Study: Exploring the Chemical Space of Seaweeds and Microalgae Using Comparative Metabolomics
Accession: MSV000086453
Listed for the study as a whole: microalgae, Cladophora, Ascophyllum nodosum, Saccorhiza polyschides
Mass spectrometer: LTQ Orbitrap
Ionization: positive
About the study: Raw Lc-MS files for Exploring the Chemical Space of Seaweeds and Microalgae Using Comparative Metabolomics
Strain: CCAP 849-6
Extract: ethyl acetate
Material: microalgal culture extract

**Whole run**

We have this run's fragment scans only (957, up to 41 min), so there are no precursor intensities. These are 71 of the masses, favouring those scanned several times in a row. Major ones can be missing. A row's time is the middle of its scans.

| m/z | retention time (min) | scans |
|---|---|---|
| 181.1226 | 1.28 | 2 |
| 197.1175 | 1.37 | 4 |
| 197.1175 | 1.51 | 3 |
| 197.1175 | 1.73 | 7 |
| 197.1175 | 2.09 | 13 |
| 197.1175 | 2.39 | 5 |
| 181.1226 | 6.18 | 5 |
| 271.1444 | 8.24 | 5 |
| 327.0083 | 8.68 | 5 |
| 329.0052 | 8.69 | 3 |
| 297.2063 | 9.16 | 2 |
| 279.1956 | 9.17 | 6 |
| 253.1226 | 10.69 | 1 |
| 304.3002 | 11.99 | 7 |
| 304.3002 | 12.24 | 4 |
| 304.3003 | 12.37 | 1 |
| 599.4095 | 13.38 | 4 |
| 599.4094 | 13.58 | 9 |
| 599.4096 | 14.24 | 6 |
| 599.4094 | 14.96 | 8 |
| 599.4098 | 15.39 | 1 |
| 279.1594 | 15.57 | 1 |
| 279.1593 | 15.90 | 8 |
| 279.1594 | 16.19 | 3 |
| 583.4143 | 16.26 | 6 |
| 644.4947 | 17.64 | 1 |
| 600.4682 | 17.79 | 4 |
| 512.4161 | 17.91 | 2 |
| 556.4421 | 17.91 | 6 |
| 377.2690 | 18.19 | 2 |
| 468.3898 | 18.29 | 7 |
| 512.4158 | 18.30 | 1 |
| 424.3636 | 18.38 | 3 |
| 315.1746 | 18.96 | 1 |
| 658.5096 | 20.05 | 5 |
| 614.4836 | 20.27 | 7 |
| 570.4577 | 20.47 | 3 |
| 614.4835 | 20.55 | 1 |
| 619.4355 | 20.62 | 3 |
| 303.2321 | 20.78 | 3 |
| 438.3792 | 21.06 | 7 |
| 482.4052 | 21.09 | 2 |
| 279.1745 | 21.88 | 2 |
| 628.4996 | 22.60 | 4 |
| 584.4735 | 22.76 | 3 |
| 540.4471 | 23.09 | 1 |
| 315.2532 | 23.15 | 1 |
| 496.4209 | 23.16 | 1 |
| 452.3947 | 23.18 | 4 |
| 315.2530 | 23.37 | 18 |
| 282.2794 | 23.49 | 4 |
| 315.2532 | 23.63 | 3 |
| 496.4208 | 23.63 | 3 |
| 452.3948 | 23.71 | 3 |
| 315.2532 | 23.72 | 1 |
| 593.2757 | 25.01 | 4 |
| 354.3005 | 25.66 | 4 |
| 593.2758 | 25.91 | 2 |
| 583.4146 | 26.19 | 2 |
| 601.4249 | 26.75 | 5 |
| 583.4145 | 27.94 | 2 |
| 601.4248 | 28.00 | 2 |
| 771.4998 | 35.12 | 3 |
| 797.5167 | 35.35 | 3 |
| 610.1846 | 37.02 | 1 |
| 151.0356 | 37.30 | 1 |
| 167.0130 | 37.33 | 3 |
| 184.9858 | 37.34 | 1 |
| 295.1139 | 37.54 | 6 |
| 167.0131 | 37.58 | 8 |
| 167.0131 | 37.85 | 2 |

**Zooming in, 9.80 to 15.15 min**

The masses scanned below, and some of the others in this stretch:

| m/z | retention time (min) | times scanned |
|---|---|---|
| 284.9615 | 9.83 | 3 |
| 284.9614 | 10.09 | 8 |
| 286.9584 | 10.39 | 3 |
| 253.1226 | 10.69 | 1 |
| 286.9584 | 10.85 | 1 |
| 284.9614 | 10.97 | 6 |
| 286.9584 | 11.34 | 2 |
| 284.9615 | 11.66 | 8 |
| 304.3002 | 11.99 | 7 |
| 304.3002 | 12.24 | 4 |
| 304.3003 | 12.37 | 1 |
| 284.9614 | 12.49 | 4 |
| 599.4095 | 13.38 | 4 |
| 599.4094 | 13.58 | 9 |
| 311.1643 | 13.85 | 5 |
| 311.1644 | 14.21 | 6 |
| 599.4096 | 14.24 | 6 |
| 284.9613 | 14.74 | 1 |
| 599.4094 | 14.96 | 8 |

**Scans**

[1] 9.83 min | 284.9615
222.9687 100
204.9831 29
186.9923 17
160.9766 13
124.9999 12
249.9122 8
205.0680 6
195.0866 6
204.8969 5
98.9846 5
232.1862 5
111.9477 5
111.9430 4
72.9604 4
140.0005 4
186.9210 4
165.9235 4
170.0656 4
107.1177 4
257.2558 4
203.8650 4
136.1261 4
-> Likely Tris(2-chloroethyl) phosphate, O=P(OCCCl)(OCCCl)OCCCl (C6H12Cl3O4P, [M+H]+). This scan alone may not settle the call. (p = 0.84).
Structure candidates for C6H12Cl3O4P [M+H]+, most likely first: Tris(2-chloroethyl) phosphate, O=P(OCCCl)(OCCCl)OCCCl, p=0.84; not listed, p=0.16

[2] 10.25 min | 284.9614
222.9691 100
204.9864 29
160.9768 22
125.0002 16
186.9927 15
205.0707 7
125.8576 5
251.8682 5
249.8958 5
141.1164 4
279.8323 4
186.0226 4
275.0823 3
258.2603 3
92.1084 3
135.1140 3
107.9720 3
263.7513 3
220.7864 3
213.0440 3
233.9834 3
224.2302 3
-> Ion formula C6H13Cl3O4P+; adduct and structure open. This scan alone may not settle the call.

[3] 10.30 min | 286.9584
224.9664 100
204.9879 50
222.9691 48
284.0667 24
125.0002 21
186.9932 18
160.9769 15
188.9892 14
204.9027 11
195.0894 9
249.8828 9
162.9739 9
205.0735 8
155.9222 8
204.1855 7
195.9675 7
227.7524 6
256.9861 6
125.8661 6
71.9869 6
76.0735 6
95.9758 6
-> Tentative composition C6H13Cl3O4P+. The selected precursor is its M+2 isotope peak.

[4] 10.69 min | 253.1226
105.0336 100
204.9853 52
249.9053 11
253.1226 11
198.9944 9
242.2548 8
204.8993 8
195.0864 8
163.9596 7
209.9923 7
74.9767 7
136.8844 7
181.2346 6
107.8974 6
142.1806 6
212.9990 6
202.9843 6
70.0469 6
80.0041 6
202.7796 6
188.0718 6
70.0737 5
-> Tentative composition C17H17O2+. This scan alone may not settle the call. (p = 0.81).
Peak assignments: m/z 105.0336 C7H5O+ (C10H12O lost); m/z 253.1226 precursor

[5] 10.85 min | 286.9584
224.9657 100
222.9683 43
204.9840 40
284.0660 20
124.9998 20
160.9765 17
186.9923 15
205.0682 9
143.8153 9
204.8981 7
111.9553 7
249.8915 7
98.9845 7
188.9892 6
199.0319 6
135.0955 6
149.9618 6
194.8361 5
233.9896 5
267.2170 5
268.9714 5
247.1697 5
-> Likely inorganic or metal-containing ion. (p = 0.80)

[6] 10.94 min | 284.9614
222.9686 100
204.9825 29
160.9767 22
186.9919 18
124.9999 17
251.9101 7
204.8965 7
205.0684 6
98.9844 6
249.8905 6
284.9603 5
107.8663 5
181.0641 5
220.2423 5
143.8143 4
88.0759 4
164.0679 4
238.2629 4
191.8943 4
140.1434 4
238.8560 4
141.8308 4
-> Likely Tris(2-chloroethyl) phosphate, O=P(OCCCl)(OCCCl)OCCCl (C6H12Cl3O4P, [M+H]+). This scan alone may not settle the call. (p = 0.84).
Structure candidates for C6H12Cl3O4P [M+H]+, most likely first: Tris(2-chloroethyl) phosphate, O=P(OCCCl)(OCCCl)OCCCl, p=0.84; not listed, p=0.16

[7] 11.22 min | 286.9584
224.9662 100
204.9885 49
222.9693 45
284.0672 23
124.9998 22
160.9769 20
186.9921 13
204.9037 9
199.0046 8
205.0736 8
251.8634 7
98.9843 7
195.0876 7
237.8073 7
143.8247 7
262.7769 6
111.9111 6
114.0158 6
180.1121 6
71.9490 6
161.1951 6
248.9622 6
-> Tentative composition C6H13Cl3O4P+. The selected precursor is its M+2 isotope peak.

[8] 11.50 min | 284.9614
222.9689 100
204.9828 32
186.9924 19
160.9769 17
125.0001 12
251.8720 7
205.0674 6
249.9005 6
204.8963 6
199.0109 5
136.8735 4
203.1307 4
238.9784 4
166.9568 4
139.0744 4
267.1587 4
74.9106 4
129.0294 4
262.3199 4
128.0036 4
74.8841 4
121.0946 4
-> Ion formula C6H13Cl3O4P+; adduct and structure open. This scan alone may not settle the call.

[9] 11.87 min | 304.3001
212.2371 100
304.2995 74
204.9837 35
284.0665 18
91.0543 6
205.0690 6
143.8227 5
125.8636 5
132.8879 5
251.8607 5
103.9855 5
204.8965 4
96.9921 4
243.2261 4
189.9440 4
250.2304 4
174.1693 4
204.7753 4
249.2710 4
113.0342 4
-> Tentatively Benzododecinium, CCCCCCCCCCCC[N+](C)(C)Cc1ccccc1 or a related isomer (C21H38N, [M]+). (p = 0.56).
Peak assignments: m/z 91.0543 C7H7+; m/z 212.2371 C14H30N+ (C7H8 lost); m/z 304.2995 precursor

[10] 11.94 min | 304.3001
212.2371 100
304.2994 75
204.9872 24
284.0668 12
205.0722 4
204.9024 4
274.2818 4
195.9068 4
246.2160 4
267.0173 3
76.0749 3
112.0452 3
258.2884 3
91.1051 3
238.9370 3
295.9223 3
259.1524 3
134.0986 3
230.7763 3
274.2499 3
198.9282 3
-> Ion formula C21H38N+; adduct and structure open. (p = 0.94). Class: Benzene and substituted derivatives.
Peak assignments: m/z 212.2371 C14H30N+ (C7H8 lost); m/z 304.2994 precursor

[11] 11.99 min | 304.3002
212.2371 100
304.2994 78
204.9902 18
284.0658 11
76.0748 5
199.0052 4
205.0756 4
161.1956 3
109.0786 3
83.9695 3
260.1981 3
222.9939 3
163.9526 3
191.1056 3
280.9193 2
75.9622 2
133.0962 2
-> Ion formula C21H38N+; adduct and structure open. (p = 0.94). Class: Benzene and substituted derivatives.
Peak assignments: m/z 212.2371 C14H30N+ (C7H8 lost); m/z 304.2994 precursor

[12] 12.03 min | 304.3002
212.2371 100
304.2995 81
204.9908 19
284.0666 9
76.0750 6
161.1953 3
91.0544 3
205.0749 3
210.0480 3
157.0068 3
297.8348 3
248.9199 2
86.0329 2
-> Ion formula C21H38N+; adduct and structure open. (p = 0.97).
Peak assignments: m/z 212.2371 C14H30N+ (C7H8 lost); m/z 304.2995 precursor

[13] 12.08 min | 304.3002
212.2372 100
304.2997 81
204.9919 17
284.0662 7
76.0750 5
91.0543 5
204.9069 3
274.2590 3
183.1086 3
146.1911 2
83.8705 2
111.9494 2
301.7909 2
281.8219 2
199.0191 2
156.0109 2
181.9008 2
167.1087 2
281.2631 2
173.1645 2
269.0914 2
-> Ion formula C21H38N+; adduct and structure open. (p = 0.95).
Peak assignments: m/z 91.0543 C7H7+; m/z 212.2372 C14H30N+ (C7H8 lost); m/z 304.2997 precursor

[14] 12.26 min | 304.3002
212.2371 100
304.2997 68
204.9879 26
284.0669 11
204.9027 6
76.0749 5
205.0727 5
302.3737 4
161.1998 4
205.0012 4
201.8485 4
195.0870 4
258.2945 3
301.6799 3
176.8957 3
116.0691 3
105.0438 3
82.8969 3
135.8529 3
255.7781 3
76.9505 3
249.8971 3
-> Tentative composition C21H38N+. (p = 0.89).
Peak assignments: m/z 212.2371 C14H30N+ (C7H8 lost); m/z 304.2997 precursor

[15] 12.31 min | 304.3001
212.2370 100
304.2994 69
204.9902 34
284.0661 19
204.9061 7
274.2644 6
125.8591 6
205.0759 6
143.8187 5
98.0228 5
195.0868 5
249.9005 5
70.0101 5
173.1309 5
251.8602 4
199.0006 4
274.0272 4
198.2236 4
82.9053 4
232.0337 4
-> Ion formula C21H38N+; adduct and structure open. (p = 0.94).
Peak assignments: m/z 212.2370 C14H30N+ (C7H8 lost); m/z 304.2994 precursor

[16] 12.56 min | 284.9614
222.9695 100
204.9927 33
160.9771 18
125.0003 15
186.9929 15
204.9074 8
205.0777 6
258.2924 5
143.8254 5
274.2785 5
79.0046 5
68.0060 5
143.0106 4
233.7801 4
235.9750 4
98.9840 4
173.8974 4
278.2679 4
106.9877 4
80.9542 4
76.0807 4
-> Ion formula C6H13Cl3O4P+; adduct and structure open. This scan alone may not settle the call.

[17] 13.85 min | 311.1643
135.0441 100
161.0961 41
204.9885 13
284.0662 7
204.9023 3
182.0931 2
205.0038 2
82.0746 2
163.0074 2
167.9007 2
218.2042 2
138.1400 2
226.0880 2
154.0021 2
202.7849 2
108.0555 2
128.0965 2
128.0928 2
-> C20H22O3, seen as [M+H]+; assigned to Avobenzone, COc1ccc(C(=O)CC(=O)c2ccc(C(C)(C)C)cc2)cc1. (p = 0.93).
Structure candidates for C20H22O3 [M+H]+, most likely first: Avobenzone, COc1ccc(C(=O)CC(=O)c2ccc(C(C)(C)C)cc2)cc1, p=0.93; not listed, p=0.07
Peak assignments: m/z 135.0441 C8H7O2+ methylenedioxybenzyl or methoxybenzoyl; m/z 161.0961 C11H13O+ (C9H10O2 lost)

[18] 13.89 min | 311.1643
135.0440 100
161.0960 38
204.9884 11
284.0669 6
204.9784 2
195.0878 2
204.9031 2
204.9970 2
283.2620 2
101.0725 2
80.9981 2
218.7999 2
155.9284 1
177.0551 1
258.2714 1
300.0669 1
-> C20H22O3, seen as [M+H]+; assigned to Avobenzone, COc1ccc(C(=O)CC(=O)c2ccc(C(C)(C)C)cc2)cc1. (p = 0.93).
Structure candidates for C20H22O3 [M+H]+, most likely first: Avobenzone, COc1ccc(C(=O)CC(=O)c2ccc(C(C)(C)C)cc2)cc1, p=0.93; not listed, p=0.07
Peak assignments: m/z 135.0440 C8H7O2+ methylenedioxybenzyl or methoxybenzoyl; m/z 161.0960 C11H13O+ (C9H10O2 lost)

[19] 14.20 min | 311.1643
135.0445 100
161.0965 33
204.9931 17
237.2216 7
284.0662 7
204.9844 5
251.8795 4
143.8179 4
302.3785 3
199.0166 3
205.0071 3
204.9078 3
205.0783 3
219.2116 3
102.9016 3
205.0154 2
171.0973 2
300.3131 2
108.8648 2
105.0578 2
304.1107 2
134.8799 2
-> Likely Avobenzone, COc1ccc(C(=O)CC(=O)c2ccc(C(C)(C)C)cc2)cc1 (C20H22O3, [M+H]+). This scan alone may not settle the call. (p = 0.84).
Structure candidates for C20H22O3 [M+H]+, most likely first: Avobenzone, COc1ccc(C(=O)CC(=O)c2ccc(C(C)(C)C)cc2)cc1, p=0.84; not listed, p=0.16
Peak assignments: m/z 135.0445 C8H7O2+ methylenedioxybenzyl or methoxybenzoyl; m/z 161.0965 C11H13O+ (C9H10O2 lost)

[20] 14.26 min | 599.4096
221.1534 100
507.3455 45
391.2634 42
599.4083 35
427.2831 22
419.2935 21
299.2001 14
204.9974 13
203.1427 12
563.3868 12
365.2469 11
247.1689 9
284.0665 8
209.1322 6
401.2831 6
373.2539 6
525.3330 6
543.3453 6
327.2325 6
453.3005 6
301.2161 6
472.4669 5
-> Tentative composition C40H55O4+. (p = 0.79).
Peak assignments: m/z 203.1427 C14H19O+; m/z 209.1322 C16H17+; m/z 221.1534 C14H21O2+; m/z 247.1689 C16H23O2+; m/z 299.2001 C20H27O2+; m/z 301.2161 C20H29O2+; m/z 327.2325 C22H31O2+; m/z 365.2469 C25H33O2+; m/z 391.2634 C27H35O2+; m/z 401.2831 C29H37O+ (C11H18O3 lost); m/z 419.2935 C29H39O2+ (C11H16O2 lost); m/z 427.2831 C27H39O4+ (C13H16 lost); m/z 453.3005 C29H41O4+ (C11H14 lost); m/z 507.3455 C33H47O4+ (C7H8 lost); m/z 543.3453 C36H47O4+ (C4H8 lost); m/z 563.3868 C40H51O2+ (2 H2O lost); m/z 599.4083 precursor

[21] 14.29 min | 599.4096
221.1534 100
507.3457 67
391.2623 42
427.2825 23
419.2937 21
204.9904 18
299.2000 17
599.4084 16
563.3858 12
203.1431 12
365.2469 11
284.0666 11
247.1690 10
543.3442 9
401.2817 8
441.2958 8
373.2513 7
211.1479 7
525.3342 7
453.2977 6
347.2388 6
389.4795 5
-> Tentative composition C40H55O4+. (p = 0.79).
Peak assignments: m/z 203.1431 C14H19O+; m/z 211.1479 C16H19+; m/z 221.1534 C14H21O2+; m/z 247.1690 C16H23O2+; m/z 299.2000 C20H27O2+; m/z 365.2469 C25H33O2+; m/z 391.2623 C27H35O2+; m/z 419.2937 C29H39O2+ (C11H16O2 lost); m/z 507.3457 C33H47O4+ (C7H8 lost); m/z 599.4084 precursor

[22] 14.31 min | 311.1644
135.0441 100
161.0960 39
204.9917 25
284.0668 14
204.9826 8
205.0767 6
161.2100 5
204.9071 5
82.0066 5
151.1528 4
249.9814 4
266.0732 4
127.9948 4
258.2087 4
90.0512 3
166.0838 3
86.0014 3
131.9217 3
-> Tentatively Avobenzone, COc1ccc(C(=O)CC(=O)c2ccc(C(C)(C)C)cc2)cc1 or a related isomer (C20H22O3, [M+H]+). This scan alone may not settle the call. (p = 0.60).
Structure candidates for C20H22O3 [M+H]+, most likely first: Avobenzone, COc1ccc(C(=O)CC(=O)c2ccc(C(C)(C)C)cc2)cc1, p=0.39; not listed, p=0.61
Peak assignments: m/z 135.0441 C8H7O2+ (C12H16O lost); m/z 161.0960 C11H13O+ (C9H10O2 lost)

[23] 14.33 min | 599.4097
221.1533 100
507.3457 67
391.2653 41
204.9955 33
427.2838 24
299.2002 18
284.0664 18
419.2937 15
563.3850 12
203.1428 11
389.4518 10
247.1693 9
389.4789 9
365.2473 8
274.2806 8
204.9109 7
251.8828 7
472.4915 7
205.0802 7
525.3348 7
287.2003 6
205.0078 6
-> Tentative composition C40H55O4+. (p = 0.79).
Peak assignments: m/z 203.1428 C14H19O+; m/z 221.1533 C14H21O2+; m/z 247.1693 C16H23O2+; m/z 287.2003 C19H27O2+; m/z 299.2002 C20H27O2+; m/z 365.2473 C25H33O2+; m/z 419.2937 C29H39O2+ (C11H16O2 lost); m/z 427.2838 C27H39O4+ (C13H16 lost); m/z 507.3457 C33H47O4+ (C7H8 lost); m/z 525.3348 C36H45O3+ (C4H10O lost)

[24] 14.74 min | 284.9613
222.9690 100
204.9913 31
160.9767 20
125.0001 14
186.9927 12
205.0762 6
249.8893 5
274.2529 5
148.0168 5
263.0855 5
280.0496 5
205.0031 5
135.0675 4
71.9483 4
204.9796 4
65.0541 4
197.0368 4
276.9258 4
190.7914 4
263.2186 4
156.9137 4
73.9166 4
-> Ion formula C6H13Cl3O4P+; adduct and structure open. This scan alone may not settle the call.

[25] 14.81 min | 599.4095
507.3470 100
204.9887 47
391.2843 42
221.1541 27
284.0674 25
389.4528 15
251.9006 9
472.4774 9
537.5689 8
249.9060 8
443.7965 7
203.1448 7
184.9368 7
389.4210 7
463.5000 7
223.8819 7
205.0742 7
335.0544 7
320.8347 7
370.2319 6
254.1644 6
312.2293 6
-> Tentative composition C40H55O4+. (p = 0.58).
Peak assignments: m/z 221.1541 C14H21O2+; m/z 391.2843 C24H39O4+; m/z 507.3470 C33H47O4+ (C7H8 lost)

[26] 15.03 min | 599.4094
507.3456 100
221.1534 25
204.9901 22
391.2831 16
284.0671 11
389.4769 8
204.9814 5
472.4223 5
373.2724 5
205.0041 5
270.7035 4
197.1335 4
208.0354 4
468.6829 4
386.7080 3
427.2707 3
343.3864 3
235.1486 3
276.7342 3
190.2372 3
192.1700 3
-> Tentative composition C40H55O4+. This spectrum alone may not be enough to confirm it. (p = 0.70).
Peak assignments: m/z 221.1534 C14H21O2+; m/z 391.2831 C24H39O4+; m/z 507.3456 C33H47O4+ (C7H8 lost)

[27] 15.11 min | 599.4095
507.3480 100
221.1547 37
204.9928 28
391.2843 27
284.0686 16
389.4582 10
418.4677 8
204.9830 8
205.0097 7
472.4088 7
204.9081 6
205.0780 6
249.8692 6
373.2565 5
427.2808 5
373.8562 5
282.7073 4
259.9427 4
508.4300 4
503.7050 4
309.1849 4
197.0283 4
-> Tentative composition C40H55O4+. (p = 0.60).
Peak assignments: m/z 309.1849 C21H25O2+; m/z 391.2843 C24H39O4+; m/z 507.3480 C33H47O4+ (C7H8 lost)

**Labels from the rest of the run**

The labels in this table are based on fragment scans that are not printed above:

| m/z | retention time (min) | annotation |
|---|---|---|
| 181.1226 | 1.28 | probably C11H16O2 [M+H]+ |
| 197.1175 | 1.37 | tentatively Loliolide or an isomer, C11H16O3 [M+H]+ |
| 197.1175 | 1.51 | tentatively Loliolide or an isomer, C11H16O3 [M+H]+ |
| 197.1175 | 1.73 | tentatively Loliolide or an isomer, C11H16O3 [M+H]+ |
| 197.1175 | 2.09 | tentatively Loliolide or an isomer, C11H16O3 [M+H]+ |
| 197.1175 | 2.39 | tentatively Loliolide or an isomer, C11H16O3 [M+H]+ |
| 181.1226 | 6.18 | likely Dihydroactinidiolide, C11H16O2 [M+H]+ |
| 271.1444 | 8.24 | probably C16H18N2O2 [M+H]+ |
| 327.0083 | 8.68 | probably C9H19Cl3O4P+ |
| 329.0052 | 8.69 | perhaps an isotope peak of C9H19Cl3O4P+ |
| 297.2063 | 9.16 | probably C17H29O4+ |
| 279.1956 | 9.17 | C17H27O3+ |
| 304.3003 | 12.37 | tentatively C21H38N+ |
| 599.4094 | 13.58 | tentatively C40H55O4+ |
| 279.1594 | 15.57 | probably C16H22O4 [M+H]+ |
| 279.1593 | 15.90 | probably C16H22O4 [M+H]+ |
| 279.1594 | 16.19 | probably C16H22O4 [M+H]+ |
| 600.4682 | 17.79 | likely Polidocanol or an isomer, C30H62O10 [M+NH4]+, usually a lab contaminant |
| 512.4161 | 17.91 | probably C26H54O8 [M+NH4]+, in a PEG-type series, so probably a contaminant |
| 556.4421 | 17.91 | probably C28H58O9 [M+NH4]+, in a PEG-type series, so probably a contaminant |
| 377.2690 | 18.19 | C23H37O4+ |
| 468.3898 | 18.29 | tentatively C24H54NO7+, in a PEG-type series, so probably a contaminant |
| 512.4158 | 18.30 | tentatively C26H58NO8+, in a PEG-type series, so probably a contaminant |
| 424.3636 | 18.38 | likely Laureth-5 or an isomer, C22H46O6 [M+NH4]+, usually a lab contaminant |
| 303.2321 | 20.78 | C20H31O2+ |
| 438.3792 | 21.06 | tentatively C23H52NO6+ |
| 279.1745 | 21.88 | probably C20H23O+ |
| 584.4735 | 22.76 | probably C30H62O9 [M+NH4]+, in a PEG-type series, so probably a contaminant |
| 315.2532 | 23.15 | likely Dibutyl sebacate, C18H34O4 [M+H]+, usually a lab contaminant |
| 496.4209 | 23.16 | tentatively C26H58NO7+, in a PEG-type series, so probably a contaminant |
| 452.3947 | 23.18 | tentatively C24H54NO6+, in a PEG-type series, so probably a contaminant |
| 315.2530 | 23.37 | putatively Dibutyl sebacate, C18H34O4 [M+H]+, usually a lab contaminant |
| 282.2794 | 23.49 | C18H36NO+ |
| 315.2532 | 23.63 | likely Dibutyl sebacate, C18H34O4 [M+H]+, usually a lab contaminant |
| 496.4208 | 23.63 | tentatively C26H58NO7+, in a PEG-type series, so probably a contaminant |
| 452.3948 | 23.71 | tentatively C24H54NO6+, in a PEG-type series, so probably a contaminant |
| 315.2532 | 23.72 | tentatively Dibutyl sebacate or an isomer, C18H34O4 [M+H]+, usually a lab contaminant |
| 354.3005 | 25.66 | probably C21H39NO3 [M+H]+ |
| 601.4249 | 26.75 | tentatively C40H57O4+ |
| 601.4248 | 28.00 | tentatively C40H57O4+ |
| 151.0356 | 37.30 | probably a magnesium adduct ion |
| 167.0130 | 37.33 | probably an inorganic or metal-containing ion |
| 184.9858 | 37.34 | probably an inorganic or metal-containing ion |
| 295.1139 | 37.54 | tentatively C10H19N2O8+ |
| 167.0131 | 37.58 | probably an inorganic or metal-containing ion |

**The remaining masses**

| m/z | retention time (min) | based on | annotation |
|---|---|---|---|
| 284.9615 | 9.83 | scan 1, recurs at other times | likely Tris(2-chloroethyl) phosphate, C6H12Cl3O4P [M+H]+, usually a lab contaminant (perhaps background, or a peak's tail) |
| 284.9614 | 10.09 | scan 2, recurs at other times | probably C6H13Cl3O4P+ (perhaps background, or a peak's tail) |
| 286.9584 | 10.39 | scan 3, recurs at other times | perhaps an isotope peak of C6H13Cl3O4P+ (perhaps background, or a peak's tail) |
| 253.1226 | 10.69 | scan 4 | tentatively C17H17O2+ |
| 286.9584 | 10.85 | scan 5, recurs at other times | probably an inorganic or metal-containing ion (perhaps background, or a peak's tail) |
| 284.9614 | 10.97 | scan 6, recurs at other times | likely Tris(2-chloroethyl) phosphate, C6H12Cl3O4P [M+H]+, usually a lab contaminant (perhaps background, or a peak's tail) |
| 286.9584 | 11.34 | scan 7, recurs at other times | perhaps an isotope peak of C6H13Cl3O4P+ (perhaps background, or a peak's tail) |
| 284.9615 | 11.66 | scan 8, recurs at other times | probably C6H13Cl3O4P+ (perhaps background, or a peak's tail) |
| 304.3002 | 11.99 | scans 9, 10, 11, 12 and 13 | tentatively Benzododecinium or an isomer, C21H38N [M]+, usually a lab contaminant |
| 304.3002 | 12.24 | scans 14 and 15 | tentatively C21H38N+ |
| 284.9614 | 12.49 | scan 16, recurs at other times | probably C6H13Cl3O4P+ (perhaps background, or a peak's tail) |
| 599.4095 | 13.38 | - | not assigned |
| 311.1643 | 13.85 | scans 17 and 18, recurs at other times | Avobenzone, C20H22O3 [M+H]+ (perhaps background, or a peak's tail) |
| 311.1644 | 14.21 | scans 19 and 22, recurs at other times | likely Avobenzone, C20H22O3 [M+H]+ (perhaps background, or a peak's tail) |
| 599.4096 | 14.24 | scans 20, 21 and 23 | tentatively C40H55O4+ |
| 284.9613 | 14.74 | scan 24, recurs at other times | probably C6H13Cl3O4P+ (perhaps background, or a peak's tail) |
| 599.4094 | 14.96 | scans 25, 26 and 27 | tentatively C40H55O4+ |
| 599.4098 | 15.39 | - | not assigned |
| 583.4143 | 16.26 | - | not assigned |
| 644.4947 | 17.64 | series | likely an ethoxylated polymer, one of a series 44.026 Da apart in neutral mass |
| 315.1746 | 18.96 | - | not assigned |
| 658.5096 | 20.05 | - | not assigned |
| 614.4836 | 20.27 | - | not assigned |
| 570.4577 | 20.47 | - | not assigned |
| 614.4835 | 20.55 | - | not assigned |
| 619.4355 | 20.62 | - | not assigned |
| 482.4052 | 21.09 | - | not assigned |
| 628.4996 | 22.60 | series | likely an ethoxylated polymer, one of a series 44.026 Da apart in neutral mass |
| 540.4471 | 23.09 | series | likely an ethoxylated polymer, one of a series 44.026 Da apart in neutral mass |
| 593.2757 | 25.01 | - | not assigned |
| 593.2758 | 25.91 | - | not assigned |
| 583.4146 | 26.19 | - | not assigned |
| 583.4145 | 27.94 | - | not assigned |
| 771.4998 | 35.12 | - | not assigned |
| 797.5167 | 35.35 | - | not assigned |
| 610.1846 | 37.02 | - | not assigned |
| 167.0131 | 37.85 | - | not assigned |